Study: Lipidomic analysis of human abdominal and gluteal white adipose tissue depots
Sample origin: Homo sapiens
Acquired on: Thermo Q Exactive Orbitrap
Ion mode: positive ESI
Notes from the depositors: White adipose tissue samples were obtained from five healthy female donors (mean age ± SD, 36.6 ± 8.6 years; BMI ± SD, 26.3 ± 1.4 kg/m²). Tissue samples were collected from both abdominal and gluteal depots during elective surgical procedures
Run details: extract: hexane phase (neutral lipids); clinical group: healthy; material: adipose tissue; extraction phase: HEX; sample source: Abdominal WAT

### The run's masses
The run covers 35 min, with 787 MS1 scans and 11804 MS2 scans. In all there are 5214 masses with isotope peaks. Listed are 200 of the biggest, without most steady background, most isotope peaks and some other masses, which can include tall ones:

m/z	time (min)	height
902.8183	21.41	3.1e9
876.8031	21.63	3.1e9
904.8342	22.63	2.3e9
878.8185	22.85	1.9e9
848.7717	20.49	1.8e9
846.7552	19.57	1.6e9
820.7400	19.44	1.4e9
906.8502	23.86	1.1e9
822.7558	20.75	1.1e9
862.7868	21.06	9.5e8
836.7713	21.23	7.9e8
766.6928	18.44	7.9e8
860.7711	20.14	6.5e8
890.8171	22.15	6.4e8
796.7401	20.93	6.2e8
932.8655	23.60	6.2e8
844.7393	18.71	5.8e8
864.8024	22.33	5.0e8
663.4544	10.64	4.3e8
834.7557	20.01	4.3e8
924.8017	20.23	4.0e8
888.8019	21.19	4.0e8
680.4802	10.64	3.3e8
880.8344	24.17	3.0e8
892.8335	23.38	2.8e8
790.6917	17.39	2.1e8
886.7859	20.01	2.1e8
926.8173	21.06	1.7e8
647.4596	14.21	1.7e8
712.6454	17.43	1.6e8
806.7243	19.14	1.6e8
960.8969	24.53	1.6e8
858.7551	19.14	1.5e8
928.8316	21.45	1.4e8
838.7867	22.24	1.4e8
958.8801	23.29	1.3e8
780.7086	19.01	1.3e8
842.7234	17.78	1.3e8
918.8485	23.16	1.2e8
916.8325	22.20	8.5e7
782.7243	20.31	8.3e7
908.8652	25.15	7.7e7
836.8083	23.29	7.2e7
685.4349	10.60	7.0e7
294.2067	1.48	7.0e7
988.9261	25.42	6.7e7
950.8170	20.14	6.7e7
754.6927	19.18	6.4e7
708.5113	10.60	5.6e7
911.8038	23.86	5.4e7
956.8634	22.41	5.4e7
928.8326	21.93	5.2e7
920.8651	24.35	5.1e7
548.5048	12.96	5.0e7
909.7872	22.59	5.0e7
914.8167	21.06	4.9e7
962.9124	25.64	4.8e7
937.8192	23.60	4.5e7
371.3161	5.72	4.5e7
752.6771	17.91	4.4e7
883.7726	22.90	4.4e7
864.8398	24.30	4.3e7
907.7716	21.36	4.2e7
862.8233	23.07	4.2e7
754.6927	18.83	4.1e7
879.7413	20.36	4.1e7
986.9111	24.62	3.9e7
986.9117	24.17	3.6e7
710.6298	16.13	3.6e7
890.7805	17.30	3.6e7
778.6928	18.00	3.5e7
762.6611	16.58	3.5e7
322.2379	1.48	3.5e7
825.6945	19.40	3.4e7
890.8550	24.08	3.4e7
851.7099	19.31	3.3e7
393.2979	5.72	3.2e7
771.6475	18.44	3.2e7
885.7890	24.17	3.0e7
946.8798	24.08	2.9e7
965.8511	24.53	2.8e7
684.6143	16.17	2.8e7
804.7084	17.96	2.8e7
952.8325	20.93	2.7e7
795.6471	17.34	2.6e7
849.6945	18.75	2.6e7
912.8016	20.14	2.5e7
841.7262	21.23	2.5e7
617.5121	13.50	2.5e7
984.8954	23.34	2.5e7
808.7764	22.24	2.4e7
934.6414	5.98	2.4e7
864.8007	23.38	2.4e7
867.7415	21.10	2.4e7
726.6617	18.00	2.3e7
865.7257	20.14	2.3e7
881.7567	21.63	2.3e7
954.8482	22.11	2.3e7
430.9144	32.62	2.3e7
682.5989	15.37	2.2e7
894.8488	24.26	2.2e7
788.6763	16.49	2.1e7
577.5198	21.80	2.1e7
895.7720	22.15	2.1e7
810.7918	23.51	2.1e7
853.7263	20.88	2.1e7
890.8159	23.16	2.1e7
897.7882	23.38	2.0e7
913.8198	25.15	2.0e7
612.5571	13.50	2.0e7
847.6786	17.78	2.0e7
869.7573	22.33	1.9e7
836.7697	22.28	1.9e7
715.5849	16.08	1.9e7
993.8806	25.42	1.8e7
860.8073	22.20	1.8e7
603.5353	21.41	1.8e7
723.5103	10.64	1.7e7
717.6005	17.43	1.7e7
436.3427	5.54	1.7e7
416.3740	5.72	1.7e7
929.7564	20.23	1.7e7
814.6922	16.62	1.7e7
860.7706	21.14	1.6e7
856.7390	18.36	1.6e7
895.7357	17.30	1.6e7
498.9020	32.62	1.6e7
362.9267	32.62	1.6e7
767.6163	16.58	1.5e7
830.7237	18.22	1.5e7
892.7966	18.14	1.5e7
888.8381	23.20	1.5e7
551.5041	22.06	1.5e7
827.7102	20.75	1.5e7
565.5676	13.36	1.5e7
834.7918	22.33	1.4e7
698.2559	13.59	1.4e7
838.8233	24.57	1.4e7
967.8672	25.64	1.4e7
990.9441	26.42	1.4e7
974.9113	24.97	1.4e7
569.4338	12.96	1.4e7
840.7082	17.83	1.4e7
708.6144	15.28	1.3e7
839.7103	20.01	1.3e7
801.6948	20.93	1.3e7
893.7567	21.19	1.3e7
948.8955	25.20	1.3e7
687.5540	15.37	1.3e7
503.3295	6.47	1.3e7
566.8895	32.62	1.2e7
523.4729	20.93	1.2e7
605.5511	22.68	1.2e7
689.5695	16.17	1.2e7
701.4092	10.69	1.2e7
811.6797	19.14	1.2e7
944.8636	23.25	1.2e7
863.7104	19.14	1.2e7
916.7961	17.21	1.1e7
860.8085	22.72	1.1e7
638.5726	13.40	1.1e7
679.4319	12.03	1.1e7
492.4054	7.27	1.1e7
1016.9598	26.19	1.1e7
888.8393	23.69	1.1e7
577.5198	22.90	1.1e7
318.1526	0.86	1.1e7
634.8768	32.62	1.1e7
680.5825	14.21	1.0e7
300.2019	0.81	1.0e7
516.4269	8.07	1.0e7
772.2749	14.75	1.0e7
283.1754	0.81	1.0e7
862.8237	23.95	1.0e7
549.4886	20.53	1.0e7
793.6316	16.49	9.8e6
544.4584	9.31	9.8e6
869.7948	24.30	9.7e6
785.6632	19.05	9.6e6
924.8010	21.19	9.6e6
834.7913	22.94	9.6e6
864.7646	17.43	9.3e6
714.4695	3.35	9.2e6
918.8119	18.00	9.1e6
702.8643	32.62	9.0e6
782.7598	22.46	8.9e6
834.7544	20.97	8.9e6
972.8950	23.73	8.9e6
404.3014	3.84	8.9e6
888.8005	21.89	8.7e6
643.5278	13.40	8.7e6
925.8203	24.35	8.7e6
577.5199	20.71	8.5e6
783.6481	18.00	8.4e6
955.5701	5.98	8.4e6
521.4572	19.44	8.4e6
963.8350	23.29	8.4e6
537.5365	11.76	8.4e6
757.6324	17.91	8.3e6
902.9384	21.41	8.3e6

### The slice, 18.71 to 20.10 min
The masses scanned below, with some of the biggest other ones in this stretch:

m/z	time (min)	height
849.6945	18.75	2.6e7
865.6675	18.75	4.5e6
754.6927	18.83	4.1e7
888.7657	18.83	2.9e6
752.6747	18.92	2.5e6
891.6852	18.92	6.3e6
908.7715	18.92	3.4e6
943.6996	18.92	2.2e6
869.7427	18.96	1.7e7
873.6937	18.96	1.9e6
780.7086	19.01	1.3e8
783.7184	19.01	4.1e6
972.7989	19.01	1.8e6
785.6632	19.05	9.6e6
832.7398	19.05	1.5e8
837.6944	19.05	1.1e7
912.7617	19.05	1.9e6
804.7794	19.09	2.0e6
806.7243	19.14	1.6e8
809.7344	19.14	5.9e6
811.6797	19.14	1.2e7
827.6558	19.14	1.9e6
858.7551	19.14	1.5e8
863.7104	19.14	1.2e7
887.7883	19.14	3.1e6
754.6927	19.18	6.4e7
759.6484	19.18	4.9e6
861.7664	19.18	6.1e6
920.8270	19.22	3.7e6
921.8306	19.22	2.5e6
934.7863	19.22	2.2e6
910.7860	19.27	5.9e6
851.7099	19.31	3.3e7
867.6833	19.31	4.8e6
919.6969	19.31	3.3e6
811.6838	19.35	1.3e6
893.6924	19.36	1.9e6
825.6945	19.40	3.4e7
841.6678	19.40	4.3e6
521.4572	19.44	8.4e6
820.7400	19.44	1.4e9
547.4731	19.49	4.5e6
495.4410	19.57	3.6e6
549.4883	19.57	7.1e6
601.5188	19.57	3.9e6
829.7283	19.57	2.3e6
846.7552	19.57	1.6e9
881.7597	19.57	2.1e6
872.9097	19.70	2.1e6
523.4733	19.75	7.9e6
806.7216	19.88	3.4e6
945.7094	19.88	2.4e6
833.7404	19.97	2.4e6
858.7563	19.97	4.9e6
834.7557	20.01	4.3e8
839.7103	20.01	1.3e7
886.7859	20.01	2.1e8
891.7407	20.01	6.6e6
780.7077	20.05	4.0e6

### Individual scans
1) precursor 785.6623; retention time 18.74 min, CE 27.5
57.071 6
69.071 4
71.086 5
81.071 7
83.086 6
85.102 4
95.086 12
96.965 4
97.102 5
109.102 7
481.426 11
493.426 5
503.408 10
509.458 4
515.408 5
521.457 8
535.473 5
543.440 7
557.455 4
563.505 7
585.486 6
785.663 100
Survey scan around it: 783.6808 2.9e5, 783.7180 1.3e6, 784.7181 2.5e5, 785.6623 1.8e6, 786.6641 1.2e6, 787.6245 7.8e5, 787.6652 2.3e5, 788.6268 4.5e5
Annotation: Ion formula probably C48H90NaO6+.
Peaks:
  57.071 C4H9+
  69.071 C5H9+
  71.086 C5H11+
  81.071 C6H9+
  83.086 C6H11+
  85.102 C6H13+
  95.086 C7H11+
  97.102 C7H13+
  109.102 C8H13+
  503.408 C30H56NaO4+
  515.408 C31H56NaO4+
  543.440 C33H60NaO4+
  557.455 C34H62NaO4+
  585.486 C36H66NaO4+
  785.663 C48H90NaO6+ precursor

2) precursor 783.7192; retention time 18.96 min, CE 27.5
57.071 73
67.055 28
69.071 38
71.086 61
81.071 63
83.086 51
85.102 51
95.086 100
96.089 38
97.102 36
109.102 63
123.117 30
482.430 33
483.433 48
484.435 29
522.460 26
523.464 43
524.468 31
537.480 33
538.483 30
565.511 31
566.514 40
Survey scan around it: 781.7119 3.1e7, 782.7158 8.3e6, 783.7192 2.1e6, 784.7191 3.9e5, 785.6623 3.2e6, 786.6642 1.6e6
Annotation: Composition C47H95N2O6+; not identified further. This ion alone may not settle the call.
Peaks:
  57.071 C4H9+
  67.055 C5H7+
  69.071 C5H9+
  71.086 C5H11+
  81.071 C6H9+
  83.086 C6H11+
  85.102 C6H13+
  95.086 C7H11+
  97.102 C7H13+
  109.102 C8H13+
  538.483 C33H64NO4+

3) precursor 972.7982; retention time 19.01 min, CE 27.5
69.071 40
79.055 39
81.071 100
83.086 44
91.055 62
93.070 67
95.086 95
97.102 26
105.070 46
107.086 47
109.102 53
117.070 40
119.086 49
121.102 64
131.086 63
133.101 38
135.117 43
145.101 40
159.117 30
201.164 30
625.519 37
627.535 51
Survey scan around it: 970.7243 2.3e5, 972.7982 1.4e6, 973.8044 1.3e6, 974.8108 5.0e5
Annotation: Ion formula probably C63H106NO6+.
Peaks:
  69.071 C5H9+
  79.055 C6H7+
  81.071 C6H9+
  83.086 C6H11+
  91.055 C7H7+
  93.070 C7H9+
  95.086 C7H11+
  97.102 C7H13+
  105.070 C8H9+
  107.086 C8H11+
  109.102 C8H13+
  117.070 C9H9+
  119.086 C9H11+
  131.086 C10H11+
  133.101 C10H13+
  145.101 C11H13+
  159.117 C12H15+
  201.164 C15H21+
  627.535 C41H71O4+

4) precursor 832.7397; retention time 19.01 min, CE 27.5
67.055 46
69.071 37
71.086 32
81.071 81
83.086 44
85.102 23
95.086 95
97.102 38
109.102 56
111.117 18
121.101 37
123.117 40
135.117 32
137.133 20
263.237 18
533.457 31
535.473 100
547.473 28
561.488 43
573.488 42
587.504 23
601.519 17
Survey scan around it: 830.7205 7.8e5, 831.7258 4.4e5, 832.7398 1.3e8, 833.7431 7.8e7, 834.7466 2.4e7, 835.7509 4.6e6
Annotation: [M+NH4]+ of TG 49:3, C52H94O6 (rule-based lipid annotation).
Peaks:
  67.055 C5H7+
  69.071 C5H9+
  71.086 C5H11+
  81.071 C6H9+
  83.086 C6H11+
  85.102 C6H13+
  95.086 C7H11+
  97.102 C7H13+
  109.102 C8H13+
  111.117 C8H15+
  137.133 C10H17+
  533.457 C34H61O4+
  535.473 C34H63O4+
  547.473 C35H63O4+
  561.488 C36H65O4+
  573.488 C37H65O4+
  587.504 C38H67O4+

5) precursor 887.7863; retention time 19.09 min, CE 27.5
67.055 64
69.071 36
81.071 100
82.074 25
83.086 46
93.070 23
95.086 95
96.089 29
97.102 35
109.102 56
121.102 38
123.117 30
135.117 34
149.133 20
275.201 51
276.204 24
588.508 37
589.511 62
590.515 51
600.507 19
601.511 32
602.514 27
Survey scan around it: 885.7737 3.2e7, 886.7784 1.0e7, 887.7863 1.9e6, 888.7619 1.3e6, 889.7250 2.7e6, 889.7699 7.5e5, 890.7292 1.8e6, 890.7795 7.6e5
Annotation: Composition C55H103N2O6+; not identified further. This ion alone may not settle the call.
Peaks:
  67.055 C5H7+
  69.071 C5H9+
  81.071 C6H9+
  83.086 C6H11+
  93.070 C7H9+
  95.086 C7H11+
  97.102 C7H13+
  109.102 C8H13+
  149.133 C11H17+
  275.201 C18H27O2+
  589.511 C37H67NO4+•
  601.511 C38H67NO4+•

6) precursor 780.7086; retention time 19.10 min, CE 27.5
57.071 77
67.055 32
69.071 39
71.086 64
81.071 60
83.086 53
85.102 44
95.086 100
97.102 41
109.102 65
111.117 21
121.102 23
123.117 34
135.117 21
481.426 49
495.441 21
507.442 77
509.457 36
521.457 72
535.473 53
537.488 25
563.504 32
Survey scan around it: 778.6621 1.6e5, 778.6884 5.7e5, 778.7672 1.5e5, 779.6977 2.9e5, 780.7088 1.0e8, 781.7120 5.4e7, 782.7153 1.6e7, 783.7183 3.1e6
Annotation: Level 3: TG 45:1 | C48H90O6 | [M+NH4]+. Sum composition; the individual chains are not resolved.
Peaks:
  57.071 C4H9+
  67.055 C5H7+
  69.071 C5H9+
  71.086 C5H11+
  81.071 C6H9+
  83.086 C6H11+
  85.102 C6H13+
  95.086 C7H11+
  97.102 C7H13+
  109.102 C8H13+
  111.117 C8H15+
  481.426 C30H57O4+
  495.441 C31H59O4+
  507.442 C32H59O4+
  509.457 C32H61O4+
  521.457 C33H61O4+
  535.473 C34H63O4+
  537.488 C34H65O4+
  563.504 C36H67O4+

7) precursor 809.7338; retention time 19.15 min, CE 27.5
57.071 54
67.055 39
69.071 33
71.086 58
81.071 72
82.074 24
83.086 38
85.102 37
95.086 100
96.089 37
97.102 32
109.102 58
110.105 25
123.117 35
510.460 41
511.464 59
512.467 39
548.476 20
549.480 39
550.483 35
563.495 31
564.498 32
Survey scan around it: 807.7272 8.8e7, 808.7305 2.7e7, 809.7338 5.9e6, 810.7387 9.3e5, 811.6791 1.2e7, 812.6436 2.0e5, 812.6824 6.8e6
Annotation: Composition C49H97N2O6+; not identified further. This ion alone may not settle the call.
Peaks:
  57.071 C4H9+
  67.055 C5H7+
  69.071 C5H9+
  71.086 C5H11+
  81.071 C6H9+
  83.086 C6H11+
  85.102 C6H13+
  95.086 C7H11+
  97.102 C7H13+
  109.102 C8H13+
  549.480 C34H63NO4+•
  563.495 C35H65NO4+•

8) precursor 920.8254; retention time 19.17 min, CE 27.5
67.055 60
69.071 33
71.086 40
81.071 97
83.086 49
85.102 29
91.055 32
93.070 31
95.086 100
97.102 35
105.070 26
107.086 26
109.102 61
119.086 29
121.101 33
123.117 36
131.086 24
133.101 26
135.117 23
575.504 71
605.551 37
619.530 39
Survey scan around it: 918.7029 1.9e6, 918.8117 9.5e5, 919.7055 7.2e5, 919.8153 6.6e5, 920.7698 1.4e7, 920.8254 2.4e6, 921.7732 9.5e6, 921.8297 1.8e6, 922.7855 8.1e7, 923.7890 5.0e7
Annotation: Ion formula probably C57H110NO7+. The spectrum may be mixed.
Peaks:
  67.055 C5H7+
  69.071 C5H9+
  71.086 C5H11+
  81.071 C6H9+
  83.086 C6H11+
  85.102 C6H13+
  91.055 C7H7+
  93.070 C7H9+
  95.086 C7H11+
  97.102 C7H13+
  105.070 C8H9+
  107.086 C8H11+
  109.102 C8H13+
  119.086 C9H11+
  131.086 C10H11+
  133.101 C10H13+
  575.504 C37H67O4+

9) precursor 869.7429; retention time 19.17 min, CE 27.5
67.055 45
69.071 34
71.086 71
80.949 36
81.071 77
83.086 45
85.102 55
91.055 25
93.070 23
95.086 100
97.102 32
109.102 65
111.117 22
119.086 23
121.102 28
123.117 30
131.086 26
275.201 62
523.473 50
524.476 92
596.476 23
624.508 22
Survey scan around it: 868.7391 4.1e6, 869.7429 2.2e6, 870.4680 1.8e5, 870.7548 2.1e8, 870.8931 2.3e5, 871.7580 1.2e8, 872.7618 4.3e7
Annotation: Ion formula probably C55H98NO6+.

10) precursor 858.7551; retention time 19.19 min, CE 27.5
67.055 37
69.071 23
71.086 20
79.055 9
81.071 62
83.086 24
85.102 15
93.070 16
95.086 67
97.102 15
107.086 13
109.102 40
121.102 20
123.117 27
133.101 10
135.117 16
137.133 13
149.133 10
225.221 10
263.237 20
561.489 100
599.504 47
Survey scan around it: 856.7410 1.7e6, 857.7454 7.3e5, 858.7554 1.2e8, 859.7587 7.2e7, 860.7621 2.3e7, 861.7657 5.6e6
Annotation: triacylglycerol; TG 51:4; C54H96O6; [M+NH4]+.
Peaks:
  67.055 C5H7+
  69.071 C5H9+
  71.086 C5H11+
  79.055 C6H7+
  81.071 C6H9+
  83.086 C6H11+
  85.102 C6H13+
  93.070 C7H9+
  95.086 C7H11+
  97.102 C7H13+
  107.086 C8H11+
  109.102 C8H13+
  133.101 C10H13+
  137.133 C10H17+
  149.133 C11H17+
  225.221 C15H29O+
  263.237 C18H31O+
  561.489 C36H65O4+
  599.504 C39H67O4+

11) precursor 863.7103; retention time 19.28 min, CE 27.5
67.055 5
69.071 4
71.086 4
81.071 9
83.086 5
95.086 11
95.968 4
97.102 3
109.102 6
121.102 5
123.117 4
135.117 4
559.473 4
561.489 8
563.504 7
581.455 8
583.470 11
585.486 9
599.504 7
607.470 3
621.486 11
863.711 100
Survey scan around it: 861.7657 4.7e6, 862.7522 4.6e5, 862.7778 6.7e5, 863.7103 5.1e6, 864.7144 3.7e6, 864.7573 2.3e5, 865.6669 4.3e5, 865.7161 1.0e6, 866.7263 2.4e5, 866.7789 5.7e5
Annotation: Elutes with scan 10, and together they fit one molecule, C54H96O6, as [M+NH4]+ there and [M+Na]+ here. So this ion is probably C54H96NaO6+.
Peaks:
  67.055 C5H7+
  69.071 C5H9+
  71.086 C5H11+
  81.071 C6H9+
  83.086 C6H11+
  95.086 C7H11+
  97.102 C7H13+
  109.102 C8H13+
  581.455 C36H62NaO4+
  583.470 C36H64NaO4+
  585.486 C36H66NaO4+
  607.470 C38H64NaO4+
  863.711 C54H96NaO6+ precursor

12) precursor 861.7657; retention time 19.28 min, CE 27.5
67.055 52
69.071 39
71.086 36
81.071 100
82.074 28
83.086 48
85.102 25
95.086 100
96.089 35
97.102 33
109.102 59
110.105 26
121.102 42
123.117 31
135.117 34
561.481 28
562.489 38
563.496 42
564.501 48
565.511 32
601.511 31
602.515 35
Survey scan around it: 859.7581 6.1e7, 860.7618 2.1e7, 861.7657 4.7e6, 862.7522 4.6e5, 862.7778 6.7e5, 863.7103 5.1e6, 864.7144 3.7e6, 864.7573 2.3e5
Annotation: Ion formula probably C53H101N2O6+. This ion alone may not settle the call.
Peaks:
  67.055 C5H7+
  69.071 C5H9+
  71.086 C5H11+
  81.071 C6H9+
  83.086 C6H11+
  85.102 C6H13+
  95.086 C7H11+
  97.102 C7H13+
  109.102 C8H13+
  564.501 C35H66NO4+
  601.511 C38H67NO4+•

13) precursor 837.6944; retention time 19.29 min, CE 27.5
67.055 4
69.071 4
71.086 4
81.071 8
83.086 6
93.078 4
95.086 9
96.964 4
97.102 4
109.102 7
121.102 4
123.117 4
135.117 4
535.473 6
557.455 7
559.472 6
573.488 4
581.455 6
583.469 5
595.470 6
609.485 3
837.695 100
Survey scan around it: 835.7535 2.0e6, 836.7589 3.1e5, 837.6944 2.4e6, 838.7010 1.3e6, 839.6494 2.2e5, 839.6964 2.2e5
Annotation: This mass peaks at the same time as that of scan 4, and together they fit one molecule, C52H94O6, as [M+NH4]+ there and [M+Na]+ here. The ion is then C52H94NaO6+.
Peaks:
  67.055 C5H7+
  69.071 C5H9+
  71.086 C5H11+
  81.071 C6H9+
  83.086 C6H11+
  95.086 C7H11+
  97.102 C7H13+
  109.102 C8H13+
  557.455 C34H62NaO4+
  559.472 C34H64NaO4+
  573.488 C35H66NaO4+
  581.455 C36H62NaO4+
  595.470 C37H64NaO4+
  837.695 C52H94NaO6+ precursor

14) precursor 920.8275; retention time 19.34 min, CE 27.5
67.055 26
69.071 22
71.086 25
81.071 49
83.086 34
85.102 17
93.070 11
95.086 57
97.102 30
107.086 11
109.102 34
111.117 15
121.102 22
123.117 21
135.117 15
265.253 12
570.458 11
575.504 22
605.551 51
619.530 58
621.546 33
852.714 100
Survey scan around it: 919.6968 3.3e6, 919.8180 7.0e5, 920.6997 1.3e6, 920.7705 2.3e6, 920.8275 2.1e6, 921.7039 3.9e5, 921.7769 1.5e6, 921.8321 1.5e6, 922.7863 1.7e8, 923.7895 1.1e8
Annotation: Ion formula probably C57H110NO7+. The spectrum may be mixed.
Peaks:
  67.055 C5H7+
  69.071 C5H9+
  71.086 C5H11+
  81.071 C6H9+
  83.086 C6H11+
  85.102 C6H13+
  93.070 C7H9+
  95.086 C7H11+
  97.102 C7H13+
  107.086 C8H11+
  109.102 C8H13+
  111.117 C8H15+
  575.504 C37H67O4+
  605.551 C39H73O4+
  619.530 C39H71O5+

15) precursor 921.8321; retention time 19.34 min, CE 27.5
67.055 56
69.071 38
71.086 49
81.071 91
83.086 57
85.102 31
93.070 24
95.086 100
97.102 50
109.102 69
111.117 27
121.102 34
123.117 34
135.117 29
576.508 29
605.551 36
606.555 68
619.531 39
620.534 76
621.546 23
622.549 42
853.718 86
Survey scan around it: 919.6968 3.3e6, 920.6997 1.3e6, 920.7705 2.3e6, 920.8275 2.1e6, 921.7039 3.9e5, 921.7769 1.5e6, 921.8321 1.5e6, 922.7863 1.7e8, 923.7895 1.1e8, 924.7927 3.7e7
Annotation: Ion formula probably C57H110NO7+. The spectrum may be mixed.

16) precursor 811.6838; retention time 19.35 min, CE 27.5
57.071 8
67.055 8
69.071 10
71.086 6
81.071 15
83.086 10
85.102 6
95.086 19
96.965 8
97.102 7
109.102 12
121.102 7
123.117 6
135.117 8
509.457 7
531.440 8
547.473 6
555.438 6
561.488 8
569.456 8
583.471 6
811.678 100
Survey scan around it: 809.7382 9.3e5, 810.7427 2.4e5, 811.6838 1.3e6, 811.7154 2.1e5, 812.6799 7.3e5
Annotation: By mass alone: 109.102 C8H13+, 97.102 C7H13+, 95.086 C7H11+, 85.102 C6H13+, 83.086 C6H11+, 81.071 C6H9+, 71.086 C5H11+, 69.071 C5H9+, 67.055 C5H7+, 57.071 C4H9+.

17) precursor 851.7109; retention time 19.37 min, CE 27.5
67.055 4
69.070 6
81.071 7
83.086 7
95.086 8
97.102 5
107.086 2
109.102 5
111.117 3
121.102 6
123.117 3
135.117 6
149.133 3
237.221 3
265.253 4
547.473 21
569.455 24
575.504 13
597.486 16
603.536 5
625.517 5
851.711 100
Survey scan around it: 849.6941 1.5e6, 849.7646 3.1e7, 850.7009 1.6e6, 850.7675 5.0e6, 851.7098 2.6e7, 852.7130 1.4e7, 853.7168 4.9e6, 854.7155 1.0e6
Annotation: C53H96NaO6+; most likely C53H96O6 as [M+Na]+. No structure assigned.
Peaks:
  67.055 C5H7+
  69.070 C5H9+
  81.071 C6H9+
  83.086 C6H11+
  95.086 C7H11+
  97.102 C7H13+
  107.086 C8H11+
  109.102 C8H13+
  111.117 C8H15+
  149.133 C11H17+
  237.221 C16H29O+
  265.253 C18H33O+
  569.455 C35H62NaO4+
  597.486 C37H66NaO4+
  851.711 C53H96NaO6+ precursor

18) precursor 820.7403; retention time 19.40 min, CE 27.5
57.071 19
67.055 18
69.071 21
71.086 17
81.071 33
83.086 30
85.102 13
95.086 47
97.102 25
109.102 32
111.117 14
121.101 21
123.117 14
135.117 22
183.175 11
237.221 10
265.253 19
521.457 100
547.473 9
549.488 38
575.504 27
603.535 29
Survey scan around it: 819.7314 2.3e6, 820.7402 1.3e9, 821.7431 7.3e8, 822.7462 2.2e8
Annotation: triacylglycerol; TG 48:2; C51H94O6; [M+NH4]+.
Peaks:
  57.071 C4H9+
  67.055 C5H7+
  69.071 C5H9+
  71.086 C5H11+
  81.071 C6H9+
  83.086 C6H11+
  85.102 C6H13+
  95.086 C7H11+
  97.102 C7H13+
  109.102 C8H13+
  111.117 C8H15+
  183.175 C12H23O+
  237.221 C16H29O+
  521.457 C33H61O4+
  547.473 C35H63O4+
  549.488 C35H65O4+
  575.504 C37H67O4+
  603.535 C39H71O4+

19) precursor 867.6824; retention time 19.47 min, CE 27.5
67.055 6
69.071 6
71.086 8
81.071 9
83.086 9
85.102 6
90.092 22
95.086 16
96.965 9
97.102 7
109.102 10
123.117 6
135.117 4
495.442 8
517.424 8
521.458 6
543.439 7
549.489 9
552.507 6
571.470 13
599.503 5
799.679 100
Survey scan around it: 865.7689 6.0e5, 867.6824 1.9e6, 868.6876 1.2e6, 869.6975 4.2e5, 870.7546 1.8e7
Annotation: Appears at about the same time as scan 17, and the two masses fit one molecule, C53H96O6, as [M+Na]+ there and [M+K]+ here. So this ion is probably C53H96KO6+.

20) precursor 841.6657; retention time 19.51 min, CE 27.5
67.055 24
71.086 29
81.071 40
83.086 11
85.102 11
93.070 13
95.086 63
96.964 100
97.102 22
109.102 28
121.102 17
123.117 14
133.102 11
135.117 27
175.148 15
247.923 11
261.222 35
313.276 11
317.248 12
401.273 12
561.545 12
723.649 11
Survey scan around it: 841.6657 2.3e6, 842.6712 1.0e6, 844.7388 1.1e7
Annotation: Comes out with scan 18, and the two masses fit one molecule, C51H94O6, as [M+NH4]+ there and [M+K]+ here. The ion is then C51H94KO6+.
Peaks:
  67.055 C5H7+
  71.086 C5H11+
  81.071 C6H9+
  83.086 C6H11+
  85.102 C6H13+
  93.070 C7H9+
  95.086 C7H11+
  97.102 C7H13+
  109.102 C8H13+
  133.102 C10H13+
  175.148 C13H19+
  261.222 C18H29O+
  313.276 C19H37O3+
  317.248 C21H33O2+

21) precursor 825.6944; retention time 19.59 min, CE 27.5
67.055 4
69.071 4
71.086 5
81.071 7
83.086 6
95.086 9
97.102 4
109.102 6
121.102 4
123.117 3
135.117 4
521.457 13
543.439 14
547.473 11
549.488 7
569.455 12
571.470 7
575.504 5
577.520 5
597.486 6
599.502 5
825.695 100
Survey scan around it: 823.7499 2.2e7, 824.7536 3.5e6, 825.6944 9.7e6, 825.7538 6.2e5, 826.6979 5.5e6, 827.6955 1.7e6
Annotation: Comes out with scan 18, and together they fit one molecule, C51H94O6, as [M+NH4]+ there and [M+Na]+ here. So this ion is probably C51H94NaO6+.
Peaks:
  67.055 C5H7+
  69.071 C5H9+
  71.086 C5H11+
  81.071 C6H9+
  83.086 C6H11+
  95.086 C7H11+
  97.102 C7H13+
  109.102 C8H13+
  543.439 C33H60NaO4+
  569.455 C35H62NaO4+
  571.470 C35H64NaO4+
  599.502 C37H68NaO4+
  825.695 C51H94NaO6+ precursor

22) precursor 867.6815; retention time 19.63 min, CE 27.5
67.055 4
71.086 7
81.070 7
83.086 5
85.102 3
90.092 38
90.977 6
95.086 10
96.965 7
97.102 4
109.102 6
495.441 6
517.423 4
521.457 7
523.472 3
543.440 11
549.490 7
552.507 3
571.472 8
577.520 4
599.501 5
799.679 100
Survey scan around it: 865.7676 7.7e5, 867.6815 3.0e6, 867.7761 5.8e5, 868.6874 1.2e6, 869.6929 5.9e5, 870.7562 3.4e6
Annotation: This mass peaks at the same time as that of scan 17, and together they fit one molecule, C53H96O6, as [M+Na]+ there and [M+K]+ here. Without that clue: By mass alone: 109.102 C8H13+, 95.086 C7H11+, 90.092 C4H12NO+, 83.086 C6H11+, 81.070 C6H9+, 71.086 C5H11+.

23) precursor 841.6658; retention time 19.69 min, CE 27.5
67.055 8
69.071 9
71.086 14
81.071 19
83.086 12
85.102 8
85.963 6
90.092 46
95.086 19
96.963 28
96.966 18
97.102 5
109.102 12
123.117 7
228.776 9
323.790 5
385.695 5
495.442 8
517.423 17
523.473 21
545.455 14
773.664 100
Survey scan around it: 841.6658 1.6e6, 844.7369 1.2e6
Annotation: This mass peaks at the same time as that of scan 18, and together they fit one molecule, C51H94O6, as [M+NH4]+ there and [M+K]+ here. That would make the ion C51H94KO6+.

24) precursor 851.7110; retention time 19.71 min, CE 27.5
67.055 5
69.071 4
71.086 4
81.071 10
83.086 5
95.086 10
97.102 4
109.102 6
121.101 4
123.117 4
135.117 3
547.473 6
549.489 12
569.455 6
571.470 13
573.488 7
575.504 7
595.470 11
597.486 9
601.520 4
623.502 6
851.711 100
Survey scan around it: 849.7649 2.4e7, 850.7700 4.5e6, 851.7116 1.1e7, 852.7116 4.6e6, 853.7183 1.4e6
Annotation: Ion formula probably C53H96NaO6+.
Peaks:
  67.055 C5H7+
  69.071 C5H9+
  71.086 C5H11+
  81.071 C6H9+
  83.086 C6H11+
  95.086 C7H11+
  97.102 C7H13+
  109.102 C8H13+
  569.455 C35H62NaO4+
  571.470 C35H64NaO4+
  595.470 C37H64NaO4+
  597.486 C37H66NaO4+
  623.502 C39H68NaO4+
  851.711 C53H96NaO6+ precursor

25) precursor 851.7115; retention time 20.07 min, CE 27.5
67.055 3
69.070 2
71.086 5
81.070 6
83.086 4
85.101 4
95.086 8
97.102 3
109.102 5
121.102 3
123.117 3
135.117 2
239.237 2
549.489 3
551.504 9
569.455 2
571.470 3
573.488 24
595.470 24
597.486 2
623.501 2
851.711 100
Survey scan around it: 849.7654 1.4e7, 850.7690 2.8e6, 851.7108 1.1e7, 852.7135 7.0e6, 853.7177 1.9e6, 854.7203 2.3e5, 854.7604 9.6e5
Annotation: C53H96NaO6+; most likely C53H96O6 as [M+Na]+. No structure assigned.
Peaks:
  67.055 C5H7+
  69.070 C5H9+
  71.086 C5H11+
  81.070 C6H9+
  83.086 C6H11+
  85.101 C6H13+
  95.086 C7H11+
  97.102 C7H13+
  109.102 C8H13+
  239.237 C16H31O+
  569.455 C35H62NaO4+
  571.470 C35H64NaO4+
  573.488 C35H66NaO4+
  595.470 C37H64NaO4+
  597.486 C37H66NaO4+
  851.711 C53H96NaO6+ precursor

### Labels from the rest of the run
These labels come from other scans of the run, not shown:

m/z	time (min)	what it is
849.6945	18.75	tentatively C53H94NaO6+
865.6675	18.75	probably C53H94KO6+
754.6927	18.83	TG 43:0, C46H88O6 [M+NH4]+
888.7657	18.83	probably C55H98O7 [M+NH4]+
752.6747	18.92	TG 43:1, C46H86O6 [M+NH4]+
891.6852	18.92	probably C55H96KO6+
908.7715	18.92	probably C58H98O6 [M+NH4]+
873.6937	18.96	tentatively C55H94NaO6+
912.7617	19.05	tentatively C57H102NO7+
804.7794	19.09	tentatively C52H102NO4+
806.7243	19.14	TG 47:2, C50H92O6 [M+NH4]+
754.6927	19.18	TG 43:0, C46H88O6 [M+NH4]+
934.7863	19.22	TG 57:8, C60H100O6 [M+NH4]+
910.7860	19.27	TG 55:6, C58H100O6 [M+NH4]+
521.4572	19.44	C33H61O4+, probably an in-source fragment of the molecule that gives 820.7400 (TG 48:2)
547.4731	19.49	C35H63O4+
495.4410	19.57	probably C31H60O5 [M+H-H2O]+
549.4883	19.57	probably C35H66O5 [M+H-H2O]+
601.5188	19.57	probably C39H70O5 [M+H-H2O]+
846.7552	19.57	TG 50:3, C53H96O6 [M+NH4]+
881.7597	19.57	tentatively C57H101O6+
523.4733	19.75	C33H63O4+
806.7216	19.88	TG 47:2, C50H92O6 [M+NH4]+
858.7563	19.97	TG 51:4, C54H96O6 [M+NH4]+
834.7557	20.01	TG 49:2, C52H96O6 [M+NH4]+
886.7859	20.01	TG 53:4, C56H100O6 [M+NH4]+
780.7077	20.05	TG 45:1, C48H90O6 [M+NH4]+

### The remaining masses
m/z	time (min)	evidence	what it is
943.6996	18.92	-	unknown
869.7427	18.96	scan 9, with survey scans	probably an isotope peak of 868.7396
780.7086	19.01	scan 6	TG 45:1, C48H90O6 [M+NH4]+
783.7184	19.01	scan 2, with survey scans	probably an isotope peak of 780.7086, and not the ion that its scan alone suggests
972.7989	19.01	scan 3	tentatively C63H106NO6+
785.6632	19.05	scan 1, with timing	probably [M+Na]+ of the molecule that gives 780.7086 (TG 45:1)
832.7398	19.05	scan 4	TG 49:3, C52H94O6 [M+NH4]+
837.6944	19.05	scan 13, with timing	probably [M+Na]+ of the molecule that gives 832.7398 (TG 49:3)
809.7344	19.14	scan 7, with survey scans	probably an isotope peak of 806.7243, and not the ion that its scan alone suggests
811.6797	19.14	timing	probably [M+Na]+ of the molecule that gives 806.7243 (TG 47:2)
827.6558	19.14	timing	probably [M+K]+ of the molecule that gives 806.7243 (TG 47:2)
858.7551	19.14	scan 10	TG 51:4, C54H96O6 [M+NH4]+
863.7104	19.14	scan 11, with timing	probably [M+Na]+ of the molecule that gives 858.7551 (TG 51:4)
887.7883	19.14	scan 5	probably C55H103N2O6+
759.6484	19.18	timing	probably [M+Na]+ of the molecule that gives 754.6927 (TG 43:0)
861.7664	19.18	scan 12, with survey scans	probably an isotope peak of 858.7551, and not the ion that its scan alone suggests
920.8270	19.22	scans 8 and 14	tentatively C57H110NO7+ (the spectrum may be mixed)
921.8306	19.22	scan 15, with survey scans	probably an isotope peak of 920.8270
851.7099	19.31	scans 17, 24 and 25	probably C53H96O6 [M+Na]+
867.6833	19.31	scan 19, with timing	probably [M+K]+ of the molecule that gives 851.7099 (C53H96O6)
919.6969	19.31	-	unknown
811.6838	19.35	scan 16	unknown
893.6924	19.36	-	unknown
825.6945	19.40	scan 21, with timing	probably [M+Na]+ of the molecule that gives 820.7400 (TG 48:2)
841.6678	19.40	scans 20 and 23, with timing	probably [M+K]+ of the molecule that gives 820.7400 (TG 48:2)
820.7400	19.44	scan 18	TG 48:2, C51H94O6 [M+NH4]+
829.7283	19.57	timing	probably [M+H]+ of the molecule that gives 846.7552 (TG 50:3)
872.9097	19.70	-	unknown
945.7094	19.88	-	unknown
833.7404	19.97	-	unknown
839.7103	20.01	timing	probably [M+Na]+ of the molecule that gives 834.7557 (TG 49:2)
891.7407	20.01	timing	probably [M+Na]+ of the molecule that gives 886.7859 (TG 53:4)

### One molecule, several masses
- At 19.01 min, 2 masses probably come from one molecule, TG 45:1 (C48H90O6): 780.7086 [M+NH4]+ and 785.6632 [M+Na]+.
- At 19.05 min, 2 masses probably come from one molecule, TG 49:3 (C52H94O6): 832.7398 [M+NH4]+ and 837.6944 [M+Na]+.
- At 19.14 min, 2 masses probably come from one molecule, TG 51:4 (C54H96O6): 858.7551 [M+NH4]+ and 863.7104 [M+Na]+.
- At 19.14 min, 3 masses probably come from one molecule, TG 47:2 (C50H92O6): 806.7243 [M+NH4]+, 811.6797 [M+Na]+ and 827.6558 [M+K]+.
- At 19.18 min, 2 masses probably come from one molecule, TG 43:0 (C46H88O6): 754.6927 [M+NH4]+ and 759.6484 [M+Na]+.
- At 19.31 min, 2 masses probably come from one molecule, C53H96O6: 851.7099 [M+Na]+ and 867.6833 [M+K]+.
- At 19.44 min, 4 masses probably come from one molecule, TG 48:2 (C51H94O6): 820.7400 [M+NH4]+, 825.6945 [M+Na]+, 841.6678 [M+K]+ and 521.4572 fragment.
- At 19.57 min, 2 masses probably come from one molecule, TG 50:3 (C53H96O6): 846.7552 [M+NH4]+ and 829.7283 [M+H]+.
- At 20.01 min, 2 masses probably come from one molecule, TG 49:2 (C52H96O6): 834.7557 [M+NH4]+ and 839.7103 [M+Na]+.
- At 20.01 min, 2 masses probably come from one molecule, TG 53:4 (C56H100O6): 886.7859 [M+NH4]+ and 891.7407 [M+Na]+.